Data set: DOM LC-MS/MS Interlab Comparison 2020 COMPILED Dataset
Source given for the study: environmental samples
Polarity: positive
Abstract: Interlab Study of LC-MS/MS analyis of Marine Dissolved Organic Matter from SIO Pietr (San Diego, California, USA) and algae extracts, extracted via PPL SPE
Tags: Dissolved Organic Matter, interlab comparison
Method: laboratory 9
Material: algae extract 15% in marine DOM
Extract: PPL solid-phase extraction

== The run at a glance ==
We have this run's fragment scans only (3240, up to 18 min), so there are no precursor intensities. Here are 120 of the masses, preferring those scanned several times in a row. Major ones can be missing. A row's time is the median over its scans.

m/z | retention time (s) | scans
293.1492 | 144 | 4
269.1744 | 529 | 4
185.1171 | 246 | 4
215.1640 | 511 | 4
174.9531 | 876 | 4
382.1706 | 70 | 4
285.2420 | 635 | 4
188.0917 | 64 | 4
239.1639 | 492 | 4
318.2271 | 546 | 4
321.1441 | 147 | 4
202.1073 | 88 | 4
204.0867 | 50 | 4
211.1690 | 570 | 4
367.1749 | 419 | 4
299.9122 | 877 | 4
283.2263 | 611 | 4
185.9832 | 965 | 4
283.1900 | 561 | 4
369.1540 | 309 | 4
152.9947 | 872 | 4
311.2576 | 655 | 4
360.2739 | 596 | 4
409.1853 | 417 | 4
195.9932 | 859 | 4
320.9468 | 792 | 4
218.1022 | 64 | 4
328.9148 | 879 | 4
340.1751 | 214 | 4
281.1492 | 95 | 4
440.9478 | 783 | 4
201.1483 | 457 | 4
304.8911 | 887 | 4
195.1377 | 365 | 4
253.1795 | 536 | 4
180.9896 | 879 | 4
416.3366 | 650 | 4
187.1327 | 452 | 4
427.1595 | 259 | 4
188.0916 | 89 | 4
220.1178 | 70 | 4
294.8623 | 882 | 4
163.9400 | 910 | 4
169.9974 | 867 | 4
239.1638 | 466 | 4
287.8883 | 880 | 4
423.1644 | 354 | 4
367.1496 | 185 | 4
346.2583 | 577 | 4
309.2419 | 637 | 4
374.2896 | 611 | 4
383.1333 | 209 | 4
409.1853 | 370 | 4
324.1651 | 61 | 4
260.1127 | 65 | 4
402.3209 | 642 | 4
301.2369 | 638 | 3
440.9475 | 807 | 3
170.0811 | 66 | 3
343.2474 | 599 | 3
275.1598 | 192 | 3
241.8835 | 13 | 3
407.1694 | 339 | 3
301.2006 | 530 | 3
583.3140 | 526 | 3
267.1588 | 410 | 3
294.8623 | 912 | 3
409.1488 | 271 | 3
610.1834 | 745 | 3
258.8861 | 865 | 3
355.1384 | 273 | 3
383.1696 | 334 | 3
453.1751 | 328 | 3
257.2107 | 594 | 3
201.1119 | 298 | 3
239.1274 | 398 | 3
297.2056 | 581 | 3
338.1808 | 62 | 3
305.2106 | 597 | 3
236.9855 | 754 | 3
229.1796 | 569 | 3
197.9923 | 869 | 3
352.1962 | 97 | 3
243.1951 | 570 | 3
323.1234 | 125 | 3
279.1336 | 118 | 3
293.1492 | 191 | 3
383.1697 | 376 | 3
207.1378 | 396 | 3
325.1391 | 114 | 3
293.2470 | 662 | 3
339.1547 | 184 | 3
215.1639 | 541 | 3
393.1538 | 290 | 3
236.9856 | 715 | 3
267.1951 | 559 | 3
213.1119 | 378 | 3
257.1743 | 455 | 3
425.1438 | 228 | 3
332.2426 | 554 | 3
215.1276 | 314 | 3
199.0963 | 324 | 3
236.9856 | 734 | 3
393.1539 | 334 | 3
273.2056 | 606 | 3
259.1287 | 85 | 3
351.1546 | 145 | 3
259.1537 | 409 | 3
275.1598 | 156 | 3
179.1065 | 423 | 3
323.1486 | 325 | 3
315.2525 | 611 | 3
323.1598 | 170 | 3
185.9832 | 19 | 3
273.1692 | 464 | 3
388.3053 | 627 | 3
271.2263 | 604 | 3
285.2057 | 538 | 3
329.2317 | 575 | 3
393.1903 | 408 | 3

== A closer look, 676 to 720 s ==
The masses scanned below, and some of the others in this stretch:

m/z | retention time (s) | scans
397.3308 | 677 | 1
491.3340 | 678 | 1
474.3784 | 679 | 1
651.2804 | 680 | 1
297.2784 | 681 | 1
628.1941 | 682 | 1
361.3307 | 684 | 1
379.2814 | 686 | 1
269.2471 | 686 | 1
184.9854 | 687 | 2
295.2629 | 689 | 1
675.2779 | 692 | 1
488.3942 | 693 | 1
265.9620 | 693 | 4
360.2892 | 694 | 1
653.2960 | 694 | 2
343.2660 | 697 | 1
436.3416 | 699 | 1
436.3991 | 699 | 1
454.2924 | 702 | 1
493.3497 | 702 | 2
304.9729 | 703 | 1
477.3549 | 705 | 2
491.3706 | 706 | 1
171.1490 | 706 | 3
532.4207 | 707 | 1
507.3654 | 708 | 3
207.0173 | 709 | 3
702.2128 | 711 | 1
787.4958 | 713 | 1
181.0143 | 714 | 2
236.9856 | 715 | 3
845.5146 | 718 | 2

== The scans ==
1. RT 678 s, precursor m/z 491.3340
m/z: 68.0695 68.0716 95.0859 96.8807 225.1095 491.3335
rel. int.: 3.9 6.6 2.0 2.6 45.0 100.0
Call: Tentative composition C27H48NaO6+. Estimated probability 0.60.
Annotated peaks:
  491.3335 precursor
  225.1095 C10H18NaO4+
  95.0859 C7H11+

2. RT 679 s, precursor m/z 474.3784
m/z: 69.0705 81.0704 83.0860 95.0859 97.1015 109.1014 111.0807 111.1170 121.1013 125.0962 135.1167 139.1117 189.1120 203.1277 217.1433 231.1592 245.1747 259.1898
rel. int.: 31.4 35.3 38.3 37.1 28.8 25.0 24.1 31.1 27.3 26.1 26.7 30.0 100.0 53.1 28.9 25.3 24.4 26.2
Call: Ion C26H52NO6+, likely [M+NH4]+ of C26H48O6; structure open. Estimated probability 0.77.
Annotated peaks:
  245.1747 C13H25O4+
  231.1592 C12H23O4+
  217.1433 C11H21O4+
  203.1277 C10H19O4+
  189.1120 C9H17O4+
  139.1117 C9H15O+
  135.1167 C10H15+
  125.0962 C8H13O+
  121.1013 C9H13+
  111.1170 C8H15+
  111.0807 C7H11O+
  109.1014 C8H13+
  97.1015 C7H13+
  95.0859 C7H11+
  83.0860 C6H11+
  81.0704 C6H9+
  69.0705 C5H9+

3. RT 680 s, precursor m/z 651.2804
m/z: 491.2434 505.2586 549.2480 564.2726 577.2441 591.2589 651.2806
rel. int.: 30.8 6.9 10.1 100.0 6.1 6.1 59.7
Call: Formula candidates: C36H43O11+ 0.22; C37H39N4O7+ 0.11.

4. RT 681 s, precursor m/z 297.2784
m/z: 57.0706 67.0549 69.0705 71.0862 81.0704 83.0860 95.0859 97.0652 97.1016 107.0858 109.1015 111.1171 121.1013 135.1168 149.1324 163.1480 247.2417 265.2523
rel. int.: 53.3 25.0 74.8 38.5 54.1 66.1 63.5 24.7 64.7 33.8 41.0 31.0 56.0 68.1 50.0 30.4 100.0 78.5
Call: Tentatively the lipid FA 18:1 methyl ester (C19H36O2, [M+H]+). Estimated probability 0.65.
Annotated peaks:
  265.2523 C18H33O+ loss of CH4O
  247.2417 C18H31+
  163.1480 C12H19+
  149.1324 C11H17+
  135.1168 C10H15+
  121.1013 C9H13+
  111.1171 C8H15+
  109.1015 C8H13+
  107.0858 C8H11+
  97.1016 C7H13+
  97.0652 C6H9O+
  95.0859 C7H11+
  83.0860 C6H11+
  81.0704 C6H9+
  71.0862 C5H11+
  69.0705 C5H9+
  67.0549 C5H7+
  57.0706 C4H9+

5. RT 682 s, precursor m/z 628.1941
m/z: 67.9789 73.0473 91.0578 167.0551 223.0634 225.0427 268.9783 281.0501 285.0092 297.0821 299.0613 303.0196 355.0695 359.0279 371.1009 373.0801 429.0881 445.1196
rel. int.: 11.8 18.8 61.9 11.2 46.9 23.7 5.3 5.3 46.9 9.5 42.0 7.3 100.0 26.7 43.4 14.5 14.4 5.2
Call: Likely siloxane background ion. Estimated probability 0.95.

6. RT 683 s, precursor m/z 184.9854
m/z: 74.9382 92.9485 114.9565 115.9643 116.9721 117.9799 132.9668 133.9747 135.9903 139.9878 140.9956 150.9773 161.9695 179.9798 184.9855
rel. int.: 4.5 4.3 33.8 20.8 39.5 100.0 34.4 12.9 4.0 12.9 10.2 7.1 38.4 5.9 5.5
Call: Likely inorganic or metal-containing ion. Estimated probability 0.80.

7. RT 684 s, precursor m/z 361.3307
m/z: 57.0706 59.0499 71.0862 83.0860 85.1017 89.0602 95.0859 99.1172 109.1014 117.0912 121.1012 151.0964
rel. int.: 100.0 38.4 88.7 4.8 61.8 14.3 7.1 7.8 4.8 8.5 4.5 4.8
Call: [M+H]+ of C21H44O4; a weak lead is 1-[1-(1-dodecoxypropan-2-yloxy)propan-2-yloxy]propan-2-ol, CCCCCCCCCCCCOCC(C)OCC(C)OCC(C)O or something close to it. Estimated probability 0.52. Likely class: Organooxygen compounds.
Annotated peaks:
  151.0964 C6H15O4+
  121.1012 C9H13+
  117.0912 C6H13O2+
  109.1014 C8H13+
  99.1172 C7H15+
  95.0859 C7H11+
  85.1017 C6H13+
  83.0860 C6H11+
  71.0862 C5H11+
  59.0499 C3H7O+
  57.0706 C4H9+

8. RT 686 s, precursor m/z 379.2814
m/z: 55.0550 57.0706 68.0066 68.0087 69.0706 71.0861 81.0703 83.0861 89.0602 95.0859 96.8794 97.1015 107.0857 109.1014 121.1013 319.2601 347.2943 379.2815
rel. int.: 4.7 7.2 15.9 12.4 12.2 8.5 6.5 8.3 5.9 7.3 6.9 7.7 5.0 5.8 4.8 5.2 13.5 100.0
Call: Ion C21H40NaO4+, likely [M+Na]+ of C21H40O4; structure open. Estimated probability 0.94.
Annotated peaks:
  379.2815 precursor
  121.1013 C9H13+
  109.1014 C8H13+
  107.0857 C8H11+
  97.1015 C7H13+
  95.0859 C7H11+
  83.0861 C6H11+
  81.0703 C6H9+
  71.0861 C5H11+
  69.0706 C5H9+
  57.0706 C4H9+
  55.0550 C4H7+

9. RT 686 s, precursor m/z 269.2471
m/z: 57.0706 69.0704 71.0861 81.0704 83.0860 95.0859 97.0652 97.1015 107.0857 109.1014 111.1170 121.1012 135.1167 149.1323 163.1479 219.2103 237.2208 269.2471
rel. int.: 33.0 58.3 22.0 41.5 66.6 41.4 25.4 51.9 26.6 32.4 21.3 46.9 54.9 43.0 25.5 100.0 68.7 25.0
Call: The ion is C17H33O2+. Estimated probability 1.00. Likely class: Fatty Acyls.
Annotated peaks:
  269.2471 precursor
  237.2208 C16H29O+ loss of CH4O
  219.2103 C16H27+
  135.1167 C10H15+
  121.1012 C9H13+
  111.1170 C8H15+
  109.1014 C8H13+
  107.0857 C8H11+
  97.1015 C7H13+
  97.0652 C6H9O+
  95.0859 C7H11+
  83.0860 C6H11+
  81.0704 C6H9+
  71.0861 C5H11+
  69.0704 C5H9+
  57.0706 C4H9+

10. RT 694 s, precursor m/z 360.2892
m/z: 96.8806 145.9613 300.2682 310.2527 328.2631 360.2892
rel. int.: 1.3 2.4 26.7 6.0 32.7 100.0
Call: The ion is C23H38NO2+.

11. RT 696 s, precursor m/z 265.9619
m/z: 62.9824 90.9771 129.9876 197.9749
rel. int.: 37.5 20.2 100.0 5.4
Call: Likely inorganic or metal-containing ion. Estimated probability 0.80.

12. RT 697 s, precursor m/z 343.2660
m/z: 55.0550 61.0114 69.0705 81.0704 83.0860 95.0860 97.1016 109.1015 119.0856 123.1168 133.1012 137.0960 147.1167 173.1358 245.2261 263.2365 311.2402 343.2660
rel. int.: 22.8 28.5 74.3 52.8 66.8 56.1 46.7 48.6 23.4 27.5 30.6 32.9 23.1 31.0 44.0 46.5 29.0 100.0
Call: Tentative composition C20H39O2S+. Estimated probability 0.56.
Annotated peaks:
  343.2660 precursor
  311.2402 C19H35OS+ loss of CH4O
  263.2365 C18H31O+
  245.2261 C18H29+
  173.1358 C10H21S+
  147.1167 C11H15+
  137.0960 C9H13O+
  133.1012 C10H13+
  123.1168 C9H15+
  119.0856 C9H11+
  109.1015 C8H13+
  97.1016 C7H13+
  95.0860 C7H11+
  83.0860 C6H11+
  81.0704 C6H9+
  69.0705 C5H9+
  61.0114 C2H5S+
  55.0550 C4H7+

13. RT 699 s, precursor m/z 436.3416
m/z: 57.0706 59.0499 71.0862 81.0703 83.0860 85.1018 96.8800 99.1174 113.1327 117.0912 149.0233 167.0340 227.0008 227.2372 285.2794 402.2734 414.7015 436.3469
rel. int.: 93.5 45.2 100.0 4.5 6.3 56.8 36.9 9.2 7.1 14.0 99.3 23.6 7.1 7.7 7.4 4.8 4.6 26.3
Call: [M+NH4]+ of C26H42O4; probably Diisononyl phthalate, CC(C)CCCCCCOC(=O)c1ccccc1C(=O)OCCCCCCC(C)C or a near isomer. Estimated probability 0.80. Likely class: Benzene and substituted derivatives.
Annotated peaks:
  436.3469 precursor
  285.2794 C18H37O2+
  227.2372 C15H31O+
  167.0340 C8H7O4+
  149.0233 C8H5O3+
  117.0912 C6H13O2+
  113.1327 C8H17+
  99.1174 C7H15+
  85.1018 C6H13+
  83.0860 C6H11+
  81.0703 C6H9+
  71.0862 C5H11+
  59.0499 C3H7O+
  57.0706 C4H9+
Ranked candidates for C26H42O4 [M+NH4]+:
  Diisononyl phthalate, CC(C)CCCCCCOC(=O)c1ccccc1C(=O)OCCCCCCC(C)C 44%
  Bis(3,5,5-trimethylhexyl) phthalate, CC(CCOC(=O)c1ccccc1C(=O)OCCC(C)CC(C)(C)C)CC(C)(C)C 9%
  2-(16-methylheptadecoxycarbonyl)benzoic acid, CC(C)CCCCCCCCCCCCCCCOC(=O)c1ccccc1C(=O)O 5%
  Octyl decyl phthalate, CCCCCCCCCCOC(=O)c1ccccc1C(=O)OCCCCCCCC 4%
  2-O-pentadecyl 1-O-propyl benzene-1,2-dicarboxylate, CCCCCCCCCCCCCCCOC(=O)c1ccccc1C(=O)OCCC 4%
  something else 34%

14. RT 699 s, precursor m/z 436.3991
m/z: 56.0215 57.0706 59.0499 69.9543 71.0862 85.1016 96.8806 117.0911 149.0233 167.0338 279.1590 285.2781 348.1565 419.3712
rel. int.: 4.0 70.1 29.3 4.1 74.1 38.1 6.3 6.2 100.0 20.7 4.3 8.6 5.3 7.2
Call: The ion is C24H54NO5+. Estimated probability 0.99. Likely class: Organooxygen compounds.
Annotated peaks:
  117.0911 C6H13O2+
  85.1016 C6H13+
  71.0862 C5H11+
  59.0499 C3H7O+
  57.0706 C4H9+

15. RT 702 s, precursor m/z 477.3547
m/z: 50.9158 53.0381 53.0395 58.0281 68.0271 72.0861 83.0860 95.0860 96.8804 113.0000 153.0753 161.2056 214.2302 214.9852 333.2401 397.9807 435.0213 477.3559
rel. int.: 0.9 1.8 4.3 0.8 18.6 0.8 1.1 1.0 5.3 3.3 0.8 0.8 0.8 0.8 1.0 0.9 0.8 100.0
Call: The ion is C27H50NaO5+. This ion alone may not settle the call.

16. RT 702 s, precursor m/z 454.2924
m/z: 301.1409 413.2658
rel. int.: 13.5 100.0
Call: Tentative composition C21H45NO7P+.

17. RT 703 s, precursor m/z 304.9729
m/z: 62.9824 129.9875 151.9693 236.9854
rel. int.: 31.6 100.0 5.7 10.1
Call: Likely inorganic or metal-containing ion. Estimated probability 0.80.

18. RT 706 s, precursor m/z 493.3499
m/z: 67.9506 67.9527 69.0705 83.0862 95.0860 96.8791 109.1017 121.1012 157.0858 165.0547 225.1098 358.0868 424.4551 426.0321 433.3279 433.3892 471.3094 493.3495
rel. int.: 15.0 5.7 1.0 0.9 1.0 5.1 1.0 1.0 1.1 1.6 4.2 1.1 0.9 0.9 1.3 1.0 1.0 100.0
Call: Tentative composition C27H50NaO6+. This ion alone may not settle the call.

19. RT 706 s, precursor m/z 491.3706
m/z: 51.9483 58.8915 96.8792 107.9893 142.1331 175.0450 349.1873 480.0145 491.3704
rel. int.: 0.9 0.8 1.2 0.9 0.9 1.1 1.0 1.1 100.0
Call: Tentative composition C28H52NaO5+. This ion alone may not settle the call.

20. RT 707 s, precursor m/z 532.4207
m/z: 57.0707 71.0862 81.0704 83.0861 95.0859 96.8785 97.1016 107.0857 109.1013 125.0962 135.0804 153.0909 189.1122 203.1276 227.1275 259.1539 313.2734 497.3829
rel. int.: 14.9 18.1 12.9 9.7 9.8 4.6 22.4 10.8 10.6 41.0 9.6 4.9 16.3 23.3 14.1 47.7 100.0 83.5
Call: The ion is C29H58NO7+. Estimated probability 1.00. Likely class: Glycerolipids.
Annotated peaks:
  259.1539 C13H23O5+
  227.1275 C12H19O4+
  203.1276 C10H19O4+
  189.1122 C9H17O4+
  153.0909 C9H13O2+
  135.0804 C9H11O+
  125.0962 C8H13O+
  109.1013 C8H13+
  107.0857 C8H11+
  97.1016 C7H13+
  95.0859 C7H11+
  83.0861 C6H11+
  81.0704 C6H9+
  71.0862 C5H11+
  57.0707 C4H9+

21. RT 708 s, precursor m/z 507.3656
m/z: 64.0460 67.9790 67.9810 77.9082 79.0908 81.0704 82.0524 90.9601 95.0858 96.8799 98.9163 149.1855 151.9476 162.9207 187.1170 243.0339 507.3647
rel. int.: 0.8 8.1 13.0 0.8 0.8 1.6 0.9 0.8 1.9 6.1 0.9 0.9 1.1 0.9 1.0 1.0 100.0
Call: Tentative composition C28H52NaO6+. This ion alone may not settle the call.

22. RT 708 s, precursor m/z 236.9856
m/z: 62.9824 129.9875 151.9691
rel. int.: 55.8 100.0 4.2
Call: Likely inorganic or metal-containing ion. Estimated probability 0.80.

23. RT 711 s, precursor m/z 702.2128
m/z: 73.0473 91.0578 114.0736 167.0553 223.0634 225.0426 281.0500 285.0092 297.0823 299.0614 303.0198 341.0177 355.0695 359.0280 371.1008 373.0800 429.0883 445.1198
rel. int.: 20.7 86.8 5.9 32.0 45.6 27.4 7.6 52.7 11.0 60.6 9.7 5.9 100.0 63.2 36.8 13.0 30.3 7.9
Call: Likely siloxane background ion. Estimated probability 0.95.

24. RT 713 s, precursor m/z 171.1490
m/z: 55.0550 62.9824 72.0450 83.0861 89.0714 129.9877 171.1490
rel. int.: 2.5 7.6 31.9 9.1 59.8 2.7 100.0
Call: Tentatively 3-Cyclohexyl-1,1-dimethylurea, CN(C)C(=O)NC1CCCCC1 (C9H18N2O, [M+H]+). Estimated probability 0.62.
Annotated peaks:
  171.1490 precursor
  89.0714 C3H9N2O+ loss of C6H10
  83.0861 C6H11+ loss of C3H8N2O
  72.0450 C3H6NO+ loss of C6H13N
  55.0550 C4H7+
Ranked candidates for C9H18N2O [M+H]+:
  3-Cyclohexyl-1,1-dimethylurea, CN(C)C(=O)NC1CCCCC1 62%
  something else 38%

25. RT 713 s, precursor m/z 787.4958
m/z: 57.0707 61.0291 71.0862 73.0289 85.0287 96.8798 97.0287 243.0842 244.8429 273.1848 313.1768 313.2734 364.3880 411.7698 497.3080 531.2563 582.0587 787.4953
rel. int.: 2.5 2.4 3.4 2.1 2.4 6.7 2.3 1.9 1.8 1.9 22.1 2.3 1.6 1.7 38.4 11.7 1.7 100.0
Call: Ion C43H72NaO11+, likely [M+Na]+ of C43H72O11; structure open.

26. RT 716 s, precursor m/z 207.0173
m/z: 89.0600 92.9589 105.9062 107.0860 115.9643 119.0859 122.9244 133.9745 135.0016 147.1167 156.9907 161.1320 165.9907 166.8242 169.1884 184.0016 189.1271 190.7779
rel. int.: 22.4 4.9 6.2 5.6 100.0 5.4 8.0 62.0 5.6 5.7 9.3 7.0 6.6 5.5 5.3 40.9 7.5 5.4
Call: Likely inorganic or metal-containing ion. Estimated probability 0.80.

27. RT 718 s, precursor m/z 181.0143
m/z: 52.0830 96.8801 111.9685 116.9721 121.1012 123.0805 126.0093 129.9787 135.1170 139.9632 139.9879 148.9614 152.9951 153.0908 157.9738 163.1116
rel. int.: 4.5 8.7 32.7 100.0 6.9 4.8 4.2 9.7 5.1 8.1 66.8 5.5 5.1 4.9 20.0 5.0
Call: Likely inorganic or metal-containing ion. Estimated probability 0.80.

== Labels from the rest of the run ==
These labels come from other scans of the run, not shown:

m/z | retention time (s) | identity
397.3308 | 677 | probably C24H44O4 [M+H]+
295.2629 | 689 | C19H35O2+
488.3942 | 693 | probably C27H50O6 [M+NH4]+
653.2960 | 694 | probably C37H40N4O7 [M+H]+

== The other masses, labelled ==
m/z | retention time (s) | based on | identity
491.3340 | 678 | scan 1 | tentatively C27H48NaO6+
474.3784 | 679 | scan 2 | probably C26H48O6 [M+NH4]+
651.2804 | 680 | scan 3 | unlabelled
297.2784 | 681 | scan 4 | tentatively FA 18:1 methyl ester, C19H36O2 [M+H]+
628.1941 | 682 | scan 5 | probably a siloxane background ion
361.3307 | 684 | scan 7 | tentatively 1-[1-(1-dodecoxypropan-2-yloxy)propan-2-yloxy]propan-2-ol or an isomer, C21H44O4 [M+H]+, usually a lab contaminant
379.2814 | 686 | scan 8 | probably C21H40O4 [M+Na]+
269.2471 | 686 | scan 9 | C17H33O2+
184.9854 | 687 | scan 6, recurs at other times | probably an inorganic or metal-containing ion (perhaps background, or a peak's tail)
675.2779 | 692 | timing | probably [M+Na]+ of the molecule that gives 653.2960 (C37H40N4O7)
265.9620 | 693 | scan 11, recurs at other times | probably an inorganic or metal-containing ion (perhaps background, or a peak's tail)
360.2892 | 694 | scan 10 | probably C23H38NO2+
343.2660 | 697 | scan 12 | tentatively C20H39O2S+
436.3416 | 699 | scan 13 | likely Diisononyl phthalate or an isomer, C26H42O4 [M+NH4]+, usually a lab contaminant
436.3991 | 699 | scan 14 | C24H54NO5+
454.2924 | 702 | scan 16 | tentatively C21H45NO7P+
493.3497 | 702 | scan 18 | tentatively C27H50NaO6+
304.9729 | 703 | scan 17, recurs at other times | probably an inorganic or metal-containing ion (perhaps background, or a peak's tail)
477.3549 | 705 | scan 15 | probably C27H50NaO5+
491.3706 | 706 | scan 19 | tentatively C28H52NaO5+
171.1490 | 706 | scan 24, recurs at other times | tentatively 3-Cyclohexyl-1,1-dimethylurea, C9H18N2O [M+H]+ (perhaps background, or a peak's tail)
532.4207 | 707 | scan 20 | C29H58NO7+
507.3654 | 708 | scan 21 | tentatively C28H52NaO6+
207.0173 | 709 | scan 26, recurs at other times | probably an inorganic or metal-containing ion (perhaps background, or a peak's tail)
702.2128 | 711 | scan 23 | probably a siloxane background ion
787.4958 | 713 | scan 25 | probably C43H72O11 [M+Na]+
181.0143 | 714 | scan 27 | probably an inorganic or metal-containing ion
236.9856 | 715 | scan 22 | probably an inorganic or metal-containing ion
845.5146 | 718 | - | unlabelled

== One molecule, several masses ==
- At 694 s, 2 masses probably come from one molecule, C37H40N4O7: 653.2960 [M+H]+ and 675.2779 [M+Na]+.